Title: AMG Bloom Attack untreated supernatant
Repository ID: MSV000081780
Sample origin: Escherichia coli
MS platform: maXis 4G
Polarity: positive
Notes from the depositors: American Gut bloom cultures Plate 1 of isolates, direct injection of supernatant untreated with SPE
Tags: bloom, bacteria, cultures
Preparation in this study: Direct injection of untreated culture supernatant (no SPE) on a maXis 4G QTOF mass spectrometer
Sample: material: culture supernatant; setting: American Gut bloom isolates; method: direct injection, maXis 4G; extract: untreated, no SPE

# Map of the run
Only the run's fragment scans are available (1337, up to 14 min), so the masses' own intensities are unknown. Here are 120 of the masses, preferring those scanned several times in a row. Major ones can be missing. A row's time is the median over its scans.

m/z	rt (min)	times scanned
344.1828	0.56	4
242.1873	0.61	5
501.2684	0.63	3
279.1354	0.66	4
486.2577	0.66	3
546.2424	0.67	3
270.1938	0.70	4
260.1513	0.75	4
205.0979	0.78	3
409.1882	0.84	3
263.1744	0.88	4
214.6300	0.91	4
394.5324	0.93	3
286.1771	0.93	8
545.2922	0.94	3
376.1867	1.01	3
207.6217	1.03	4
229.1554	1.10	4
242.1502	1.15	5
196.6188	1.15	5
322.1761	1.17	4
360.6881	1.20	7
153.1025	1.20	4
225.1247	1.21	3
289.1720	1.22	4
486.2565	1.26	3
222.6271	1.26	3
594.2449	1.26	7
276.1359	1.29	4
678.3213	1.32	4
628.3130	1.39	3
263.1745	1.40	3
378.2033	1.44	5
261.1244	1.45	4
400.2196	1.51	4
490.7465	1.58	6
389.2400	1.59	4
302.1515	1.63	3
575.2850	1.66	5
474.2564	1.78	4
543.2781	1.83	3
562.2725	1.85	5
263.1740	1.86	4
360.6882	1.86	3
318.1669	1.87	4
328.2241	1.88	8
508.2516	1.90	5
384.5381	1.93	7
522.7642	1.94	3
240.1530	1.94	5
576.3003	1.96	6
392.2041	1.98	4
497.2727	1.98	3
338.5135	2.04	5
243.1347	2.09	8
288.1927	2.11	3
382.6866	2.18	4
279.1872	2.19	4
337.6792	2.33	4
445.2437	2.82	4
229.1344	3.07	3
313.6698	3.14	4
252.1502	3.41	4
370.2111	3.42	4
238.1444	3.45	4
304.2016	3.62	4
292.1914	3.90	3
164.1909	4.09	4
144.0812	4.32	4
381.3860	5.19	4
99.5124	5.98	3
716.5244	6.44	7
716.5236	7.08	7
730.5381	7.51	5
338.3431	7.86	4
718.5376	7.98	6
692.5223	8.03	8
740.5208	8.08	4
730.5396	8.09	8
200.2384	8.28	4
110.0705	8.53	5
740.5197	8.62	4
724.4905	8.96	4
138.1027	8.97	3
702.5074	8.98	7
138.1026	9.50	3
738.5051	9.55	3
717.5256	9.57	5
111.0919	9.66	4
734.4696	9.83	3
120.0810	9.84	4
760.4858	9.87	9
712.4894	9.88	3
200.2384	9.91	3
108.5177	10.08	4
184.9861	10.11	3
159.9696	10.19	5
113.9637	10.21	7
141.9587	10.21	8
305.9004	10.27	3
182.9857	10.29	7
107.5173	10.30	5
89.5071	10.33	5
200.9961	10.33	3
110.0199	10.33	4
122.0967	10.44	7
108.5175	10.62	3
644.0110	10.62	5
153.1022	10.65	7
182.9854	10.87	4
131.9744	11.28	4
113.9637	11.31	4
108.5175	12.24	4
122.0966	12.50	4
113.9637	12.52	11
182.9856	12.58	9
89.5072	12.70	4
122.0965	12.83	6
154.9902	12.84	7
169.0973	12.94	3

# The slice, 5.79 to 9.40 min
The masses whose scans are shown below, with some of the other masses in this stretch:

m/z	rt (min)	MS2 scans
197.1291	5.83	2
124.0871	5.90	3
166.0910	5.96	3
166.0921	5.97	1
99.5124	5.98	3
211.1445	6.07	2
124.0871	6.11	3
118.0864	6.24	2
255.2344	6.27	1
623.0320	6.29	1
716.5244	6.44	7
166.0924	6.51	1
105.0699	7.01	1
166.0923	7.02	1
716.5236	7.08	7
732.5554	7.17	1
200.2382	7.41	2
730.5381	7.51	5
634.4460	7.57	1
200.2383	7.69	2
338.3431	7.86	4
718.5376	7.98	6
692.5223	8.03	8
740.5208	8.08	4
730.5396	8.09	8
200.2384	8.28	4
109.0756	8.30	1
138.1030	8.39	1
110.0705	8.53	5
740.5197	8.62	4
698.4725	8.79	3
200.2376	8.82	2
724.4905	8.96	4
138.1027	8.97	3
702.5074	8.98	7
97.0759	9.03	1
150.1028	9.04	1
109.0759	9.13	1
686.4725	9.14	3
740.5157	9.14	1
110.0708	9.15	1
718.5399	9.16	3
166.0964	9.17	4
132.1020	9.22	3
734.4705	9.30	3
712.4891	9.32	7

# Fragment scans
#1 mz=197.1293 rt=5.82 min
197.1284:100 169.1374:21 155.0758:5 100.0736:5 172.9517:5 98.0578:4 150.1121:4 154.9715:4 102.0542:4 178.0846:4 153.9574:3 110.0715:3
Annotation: Best ion formula, uncertain: C10H17N2O2+.

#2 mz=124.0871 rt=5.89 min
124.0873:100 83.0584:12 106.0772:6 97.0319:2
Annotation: Best ion formula, uncertain: C6H10N3+.

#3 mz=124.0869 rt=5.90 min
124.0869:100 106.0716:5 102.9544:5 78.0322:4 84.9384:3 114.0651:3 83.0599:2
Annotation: The ion is C6H10N3+. This scan alone may not settle the call.

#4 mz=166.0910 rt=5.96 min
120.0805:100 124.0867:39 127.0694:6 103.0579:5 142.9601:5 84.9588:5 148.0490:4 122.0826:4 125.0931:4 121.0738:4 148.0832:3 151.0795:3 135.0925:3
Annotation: Not annotated.

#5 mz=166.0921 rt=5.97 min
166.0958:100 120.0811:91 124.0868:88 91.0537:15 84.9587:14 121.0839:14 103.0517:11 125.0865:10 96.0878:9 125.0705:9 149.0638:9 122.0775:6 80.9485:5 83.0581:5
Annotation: No annotation.

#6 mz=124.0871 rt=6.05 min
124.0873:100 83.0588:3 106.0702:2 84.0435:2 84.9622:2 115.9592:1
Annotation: The ion is C6H10N3+. This scan alone may not settle the call.

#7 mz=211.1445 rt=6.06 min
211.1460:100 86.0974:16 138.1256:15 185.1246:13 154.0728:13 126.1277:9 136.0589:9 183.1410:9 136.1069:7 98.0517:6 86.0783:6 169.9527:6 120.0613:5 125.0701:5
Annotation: By mass alone: 126.1277 C8H16N+, 86.0974 C5H12N+. Commonly read as 86.0974 (leucine or isoleucine immonium), though other structures fit.

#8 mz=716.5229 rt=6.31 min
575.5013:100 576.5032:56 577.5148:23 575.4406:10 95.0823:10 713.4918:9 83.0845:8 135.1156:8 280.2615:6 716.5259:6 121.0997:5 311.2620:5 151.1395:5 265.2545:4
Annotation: Fragments are those of a phosphatidylethanolamine. Mass fits PE 34:2, C39H74NO8P, as [M+H]+.
Peak assignments:
  83.0845 = C6H11+
  265.2545 = C18H33O+
  575.5013 = C37H67O4+
  716.5259 = C39H75NO8P+ (precursor)

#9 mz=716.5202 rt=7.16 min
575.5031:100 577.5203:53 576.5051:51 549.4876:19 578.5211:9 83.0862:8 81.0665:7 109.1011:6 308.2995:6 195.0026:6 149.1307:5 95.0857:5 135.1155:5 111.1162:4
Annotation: [M+H]+ of PE 34:2, C39H74NO8P (rule-based lipid annotation).
Peak assignments:
  83.0862 = C6H11+
  95.0857 = C7H11+
  109.1011 = C8H13+
  111.1162 = C8H15+
  549.4876 = C35H65O4+
  575.5031 = C37H67O4+
  577.5203 = C37H69O4+

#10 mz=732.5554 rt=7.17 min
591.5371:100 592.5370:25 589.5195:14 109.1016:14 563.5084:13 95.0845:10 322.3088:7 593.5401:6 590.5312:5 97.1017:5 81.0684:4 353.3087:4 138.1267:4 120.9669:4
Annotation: Lipid: PE 35:1 (C40H78NO8P, [M+H]+). Sum composition; the individual chains are not resolved.
Peak assignments:
  97.1017 = C7H13+
  109.1016 = C8H13+
  322.3088 = C21H40NO+
  563.5084 = C39H65NO+•
  589.5195 = C38H69O4+
  590.5312 = C34H73NO4P+
  591.5371 = C38H71O4+

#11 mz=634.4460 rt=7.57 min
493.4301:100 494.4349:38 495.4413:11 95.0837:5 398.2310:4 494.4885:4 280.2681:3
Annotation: [M+H]+ of PE 28:1, C33H64NO8P (rule-based lipid annotation).
Peak assignments:
  398.2310 = C17H37NO7P+

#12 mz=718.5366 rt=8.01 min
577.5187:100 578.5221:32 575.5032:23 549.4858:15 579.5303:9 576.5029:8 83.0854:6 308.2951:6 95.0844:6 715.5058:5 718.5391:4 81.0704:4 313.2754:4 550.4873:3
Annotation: PE 34:1, C39H76NO8P, [M+H]+; phosphatidylethanolamine by its class-specific fragments. Only the total of carbons and double bonds is known.
Peak assignments:
  83.0854 = C6H11+
  308.2951 = C20H38NO+
  549.4858 = C35H65O4+
  575.5032 = C37H67O4+
  577.5187 = C37H69O4+
  718.5391 = C39H77NO8P+ (precursor)

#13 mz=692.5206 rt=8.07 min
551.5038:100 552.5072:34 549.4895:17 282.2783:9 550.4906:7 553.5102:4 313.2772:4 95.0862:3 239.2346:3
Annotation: Level 3: PE 32:0 | C37H74NO8P | [M+H]+.
Peak assignments:
  282.2783 = C18H36NO+
  549.4895 = C35H65O4+
  551.5038 = C35H67O4+

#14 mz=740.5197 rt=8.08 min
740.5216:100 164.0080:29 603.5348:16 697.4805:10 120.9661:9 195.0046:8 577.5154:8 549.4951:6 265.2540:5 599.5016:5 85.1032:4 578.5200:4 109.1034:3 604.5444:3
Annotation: Tentatively the lipid PE 34:1 (C39H76NO8P, [M+Na]+). This scan alone may not settle the call.
Peak assignments:
  164.0080 = C2H8NNaO4P+
  265.2540 = C18H33O+
  577.5154 = C35H70NaO4+
  599.5016 = C37H68NaO4+
  603.5348 = C37H72NaO4+
  604.5444 = C35H75NO4P+
  697.4805 = C37H71NaO8P+ (loss of C2H5N)
  740.5216 = C39H76NNaO8P+ (precursor)

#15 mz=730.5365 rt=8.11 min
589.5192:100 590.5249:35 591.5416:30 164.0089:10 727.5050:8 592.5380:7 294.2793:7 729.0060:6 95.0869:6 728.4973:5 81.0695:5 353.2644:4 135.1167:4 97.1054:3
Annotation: [M+H]+ of PE 35:2, C40H76NO8P (rule-based lipid annotation). Only the total of carbons and double bonds is known.
Peak assignments:
  81.0695 = C6H9+
  294.2793 = C19H36NO+
  589.5192 = C38H69O4+

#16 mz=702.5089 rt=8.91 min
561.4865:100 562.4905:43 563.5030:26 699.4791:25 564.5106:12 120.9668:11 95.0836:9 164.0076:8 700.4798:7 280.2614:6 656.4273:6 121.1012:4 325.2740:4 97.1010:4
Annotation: PE 33:2, C38H72NO8P, [M+H]+; phosphatidylethanolamine by its class-specific fragments.
Peak assignments:
  121.1012 = C9H13+
  561.4865 = C36H65O4+
  563.5030 = C36H67O4+

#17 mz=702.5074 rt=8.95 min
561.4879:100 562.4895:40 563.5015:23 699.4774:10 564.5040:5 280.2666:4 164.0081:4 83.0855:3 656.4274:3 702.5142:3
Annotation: PE 33:2, C38H72NO8P, [M+H]+; phosphatidylethanolamine by its class-specific fragments. Only the total of carbons and double bonds is known.
Peak assignments:
  561.4879 = C36H65O4+
  563.5015 = C36H67O4+
  702.5142 = C38H73NO8P+ (precursor)

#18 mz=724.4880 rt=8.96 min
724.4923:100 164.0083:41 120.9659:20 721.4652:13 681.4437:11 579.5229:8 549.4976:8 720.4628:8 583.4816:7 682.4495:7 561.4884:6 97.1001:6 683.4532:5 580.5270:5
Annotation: Comes out with scan 16, and together they fit one molecule, C38H72NO8P, as [M+H]+ there and [M+Na]+ here. That would make the ion C38H72NNaO8P+.
Peak assignments:
  164.0083 = C2H8NNaO4P+
  681.4437 = C36H67NaO8P+ (loss of C2H5N)
  724.4923 = C38H72NNaO8P+ (precursor)

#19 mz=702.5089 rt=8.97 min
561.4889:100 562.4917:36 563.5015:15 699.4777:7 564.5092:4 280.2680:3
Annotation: Level 3: PE 33:2 | C38H72NO8P | [M+H]+.
Peak assignments:
  561.4889 = C36H65O4+
  563.5015 = C36H67O4+

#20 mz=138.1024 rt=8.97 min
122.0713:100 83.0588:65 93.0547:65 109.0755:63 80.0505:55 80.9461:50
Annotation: Likely formula C7H11N3 ([M+H]+, ion C7H12N3+).
Chance of each structure for C7H11N3 [M+H]+:
  N-methyl-2-(5-methylimidazol-1-yl)ethenamine, CNC=Cn1cncc1C 0.14
  2-methyl-4,5,6,7-tetrahydropyrazolo[4,3-c]pyridine, Cn1cc2c(n1)CCNC2 0.03
  not listed 0.83
Peak assignments:
  80.0505 = C5H6N+ (loss of C2H6N2)
  109.0755 = C6H9N2+ (loss of CH3N)
  122.0713 = C6H8N3+ (loss of CH4)

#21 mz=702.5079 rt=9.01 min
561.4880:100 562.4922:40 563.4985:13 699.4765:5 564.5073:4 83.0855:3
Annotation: Level 3: PE 33:2 | C38H72NO8P | [M+H]+.
Peak assignments:
  561.4880 = C36H65O4+

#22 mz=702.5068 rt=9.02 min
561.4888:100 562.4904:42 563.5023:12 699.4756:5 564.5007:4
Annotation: [M+H]+ of PE 33:2, C38H72NO8P (rule-based lipid annotation).
Peak assignments:
  561.4888 = C36H65O4+
  563.5023 = C36H67O4+

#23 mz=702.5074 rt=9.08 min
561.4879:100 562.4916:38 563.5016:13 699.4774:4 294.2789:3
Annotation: [M+H]+ of PE 33:2, C38H72NO8P (rule-based lipid annotation).
Peak assignments:
  561.4879 = C36H65O4+
  563.5016 = C36H67O4+

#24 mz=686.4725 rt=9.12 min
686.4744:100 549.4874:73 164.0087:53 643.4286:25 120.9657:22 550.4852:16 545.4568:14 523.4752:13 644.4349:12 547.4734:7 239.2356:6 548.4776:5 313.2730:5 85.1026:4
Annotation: Likely formula C35H70NO8P ([M+Na]+, ion C35H70NNaO8P+).
Peak assignments:
  164.0087 = C2H8NNaO4P+
  239.2356 = C16H31O+
  313.2730 = C19H37O3+
  523.4752 = C33H63O4+
  549.4874 = C33H66NaO4+
  550.4852 = C34H64NO4+
  643.4286 = C33H65NaO8P+ (loss of C2H5N)
  686.4744 = C35H70NNaO8P+ (precursor)

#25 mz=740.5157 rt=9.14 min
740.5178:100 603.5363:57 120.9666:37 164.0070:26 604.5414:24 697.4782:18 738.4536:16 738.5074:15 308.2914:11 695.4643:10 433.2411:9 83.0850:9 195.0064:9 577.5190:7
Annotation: By mass alone: 83.0850 C6H11+.

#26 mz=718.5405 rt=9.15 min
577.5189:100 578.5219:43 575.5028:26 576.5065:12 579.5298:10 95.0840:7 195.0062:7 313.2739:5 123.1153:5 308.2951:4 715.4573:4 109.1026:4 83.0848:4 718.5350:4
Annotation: PE 34:1, C39H76NO8P, [M+H]+; phosphatidylethanolamine by its class-specific fragments.
Peak assignments:
  195.0062 = C5H8O6P+
  308.2951 = C20H38NO+
  313.2739 = C19H37O3+
  575.5028 = C37H67O4+
  577.5189 = C37H69O4+
  718.5350 = C39H77NO8P+ (precursor)

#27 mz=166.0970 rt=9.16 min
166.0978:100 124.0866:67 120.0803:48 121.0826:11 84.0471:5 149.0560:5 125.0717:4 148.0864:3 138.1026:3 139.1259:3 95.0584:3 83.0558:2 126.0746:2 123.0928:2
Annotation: Likely formula C8H11N3O ([M+H]+, ion C8H12N3O+).
Chance of each structure for C8H11N3O [M+H]+:
  N-(2,5-dimethylpyrimidin-4-yl)acetamide, CC(=O)Nc1nc(C)ncc1C (in silico) 0.08
  N-(4,6-dimethylpyrimidin-2-yl)acetamide, CC(=O)Nc1nc(C)cc(C)n1 0.03
  not listed 0.89
Peak assignments:
  124.0866 = C6H10N3+ (loss of C2H2O)
  125.0717 = C6H9N2O+ (loss of C2H3N)
  138.1026 = C7H12N3+ (loss of CO)
  148.0864 = C8H10N3+ (loss of H2O)
  166.0978 = C8H12N3O+ (precursor)

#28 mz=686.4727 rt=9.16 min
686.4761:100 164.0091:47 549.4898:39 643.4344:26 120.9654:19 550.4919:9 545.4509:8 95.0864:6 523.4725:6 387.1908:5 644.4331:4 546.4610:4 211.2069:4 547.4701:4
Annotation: Likely formula C35H70NO8P ([M+Na]+, ion C35H70NNaO8P+).
Peak assignments:
  95.0864 = C7H11+
  164.0091 = C2H8NNaO4P+
  211.2069 = C14H27O+
  387.1908 = C17H33NaO6P+
  545.4509 = C33H62NaO4+
  547.4701 = C33H64NaO4+
  643.4344 = C33H65NaO8P+ (loss of C2H5N)
  686.4761 = C35H70NNaO8P+ (precursor)

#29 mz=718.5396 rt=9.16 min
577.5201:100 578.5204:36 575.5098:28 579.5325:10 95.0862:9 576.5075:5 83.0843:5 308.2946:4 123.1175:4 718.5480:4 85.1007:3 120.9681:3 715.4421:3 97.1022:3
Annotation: [M+H]+ of PE 34:1, C39H76NO8P (rule-based lipid annotation).
Peak assignments:
  95.0862 = C7H11+
  123.1175 = C9H15+
  308.2946 = C20H38NO+
  577.5201 = C37H69O4+
  579.5325 = C37H71O4+

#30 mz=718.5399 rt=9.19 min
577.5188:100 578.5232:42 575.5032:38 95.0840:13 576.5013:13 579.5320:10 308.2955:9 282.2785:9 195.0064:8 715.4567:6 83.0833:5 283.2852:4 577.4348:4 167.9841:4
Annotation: [M+H]+ of PE 34:1, C39H76NO8P (rule-based lipid annotation). Only the total of carbons and double bonds is known.
Peak assignments:
  195.0064 = C5H8O6P+
  282.2785 = C18H36NO+
  308.2955 = C20H38NO+
  575.5032 = C37H67O4+
  576.5013 = C36H66NO4+
  577.5188 = C37H69O4+
  579.5320 = C37H71O4+

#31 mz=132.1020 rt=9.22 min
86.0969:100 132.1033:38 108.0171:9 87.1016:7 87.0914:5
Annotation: Likely formula C6H13NO2 ([M+H]+, ion C6H14NO2+).
Chance of each structure for C6H13NO2 [M+H]+:
  Leucine, CC(C)CC(N)C(=O)O 0.34
  not listed 0.66
Peak assignments:
  86.0969 = C5H12N+ (loss of CH2O2)
  132.1033 = C6H14NO2+ (precursor)

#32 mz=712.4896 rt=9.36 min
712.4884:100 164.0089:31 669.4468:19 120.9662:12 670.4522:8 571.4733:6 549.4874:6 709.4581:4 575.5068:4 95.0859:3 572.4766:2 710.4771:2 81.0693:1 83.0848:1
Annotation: Likely formula C37H72NO8P ([M+Na]+, ion C37H72NNaO8P+). Likely class: Glycerophospholipids.
Peak assignments:
  81.0693 = C6H9+
  83.0848 = C6H11+
  95.0859 = C7H11+
  164.0089 = C2H8NNaO4P+
  669.4468 = C35H67NaO8P+ (loss of C2H5N)
  712.4884 = C37H72NNaO8P+ (precursor)

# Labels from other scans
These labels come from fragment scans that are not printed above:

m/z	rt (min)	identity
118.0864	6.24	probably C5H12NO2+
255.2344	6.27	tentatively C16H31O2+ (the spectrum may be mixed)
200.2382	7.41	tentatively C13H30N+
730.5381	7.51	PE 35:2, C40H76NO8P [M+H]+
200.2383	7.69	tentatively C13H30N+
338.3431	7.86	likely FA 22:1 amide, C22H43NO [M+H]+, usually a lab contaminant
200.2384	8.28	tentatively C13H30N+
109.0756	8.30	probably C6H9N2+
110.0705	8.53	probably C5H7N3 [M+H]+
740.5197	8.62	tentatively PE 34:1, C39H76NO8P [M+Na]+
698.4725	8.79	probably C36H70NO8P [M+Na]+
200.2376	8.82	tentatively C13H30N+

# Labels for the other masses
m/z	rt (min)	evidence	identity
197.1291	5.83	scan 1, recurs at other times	tentatively C10H17N2O2+ (perhaps background, or a peak's tail)
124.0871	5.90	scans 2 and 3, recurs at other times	tentatively C6H10N3+ (perhaps background, or a peak's tail)
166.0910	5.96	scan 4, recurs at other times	unknown (perhaps background, or a peak's tail)
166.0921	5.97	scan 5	unknown
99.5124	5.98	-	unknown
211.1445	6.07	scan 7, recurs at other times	unknown (perhaps background, or a peak's tail)
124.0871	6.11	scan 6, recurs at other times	probably C6H10N3+ (perhaps background, or a peak's tail)
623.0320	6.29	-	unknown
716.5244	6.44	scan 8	PE 34:2, C39H74NO8P [M+H]+
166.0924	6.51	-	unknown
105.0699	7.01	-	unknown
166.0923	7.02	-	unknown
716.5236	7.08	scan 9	PE 34:2, C39H74NO8P [M+H]+
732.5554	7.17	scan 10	PE 35:1, C40H78NO8P [M+H]+
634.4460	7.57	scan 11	PE 28:1, C33H64NO8P [M+H]+
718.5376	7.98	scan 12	PE 34:1, C39H76NO8P [M+H]+
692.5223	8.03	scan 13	PE 32:0, C37H74NO8P [M+H]+
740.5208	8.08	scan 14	tentatively PE 34:1, C39H76NO8P [M+Na]+
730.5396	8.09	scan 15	PE 35:2, C40H76NO8P [M+H]+
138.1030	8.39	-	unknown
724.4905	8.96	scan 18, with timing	probably [M+Na]+ of the molecule that gives 702.5074 (PE 33:2)
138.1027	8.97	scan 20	probably C7H11N3 [M+H]+
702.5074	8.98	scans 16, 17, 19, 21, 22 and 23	PE 33:2, C38H72NO8P [M+H]+
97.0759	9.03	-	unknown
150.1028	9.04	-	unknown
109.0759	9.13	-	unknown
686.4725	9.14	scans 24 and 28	probably C35H70NO8P [M+Na]+
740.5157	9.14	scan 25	unknown
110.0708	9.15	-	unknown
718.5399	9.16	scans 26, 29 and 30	PE 34:1, C39H76NO8P [M+H]+
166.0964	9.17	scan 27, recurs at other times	probably C8H11N3O [M+H]+ (perhaps background, or a peak's tail)
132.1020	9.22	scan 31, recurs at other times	probably C6H13NO2 [M+H]+ (perhaps background, or a peak's tail)
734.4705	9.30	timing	probably [M+2Na-H]+ of the molecule that gives 712.4891 (C37H72NO8P)
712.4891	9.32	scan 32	probably C37H72NO8P [M+Na]+

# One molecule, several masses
- At 8.98 min, 2 masses probably come from one molecule, PE 33:2 (C38H72NO8P): 702.5074 [M+H]+ and 724.4905 [M+Na]+.
- At 9.32 min, 2 masses probably come from one molecule, C37H72NO8P: 712.4891 [M+Na]+ and 734.4705 [M+2Na-H]+.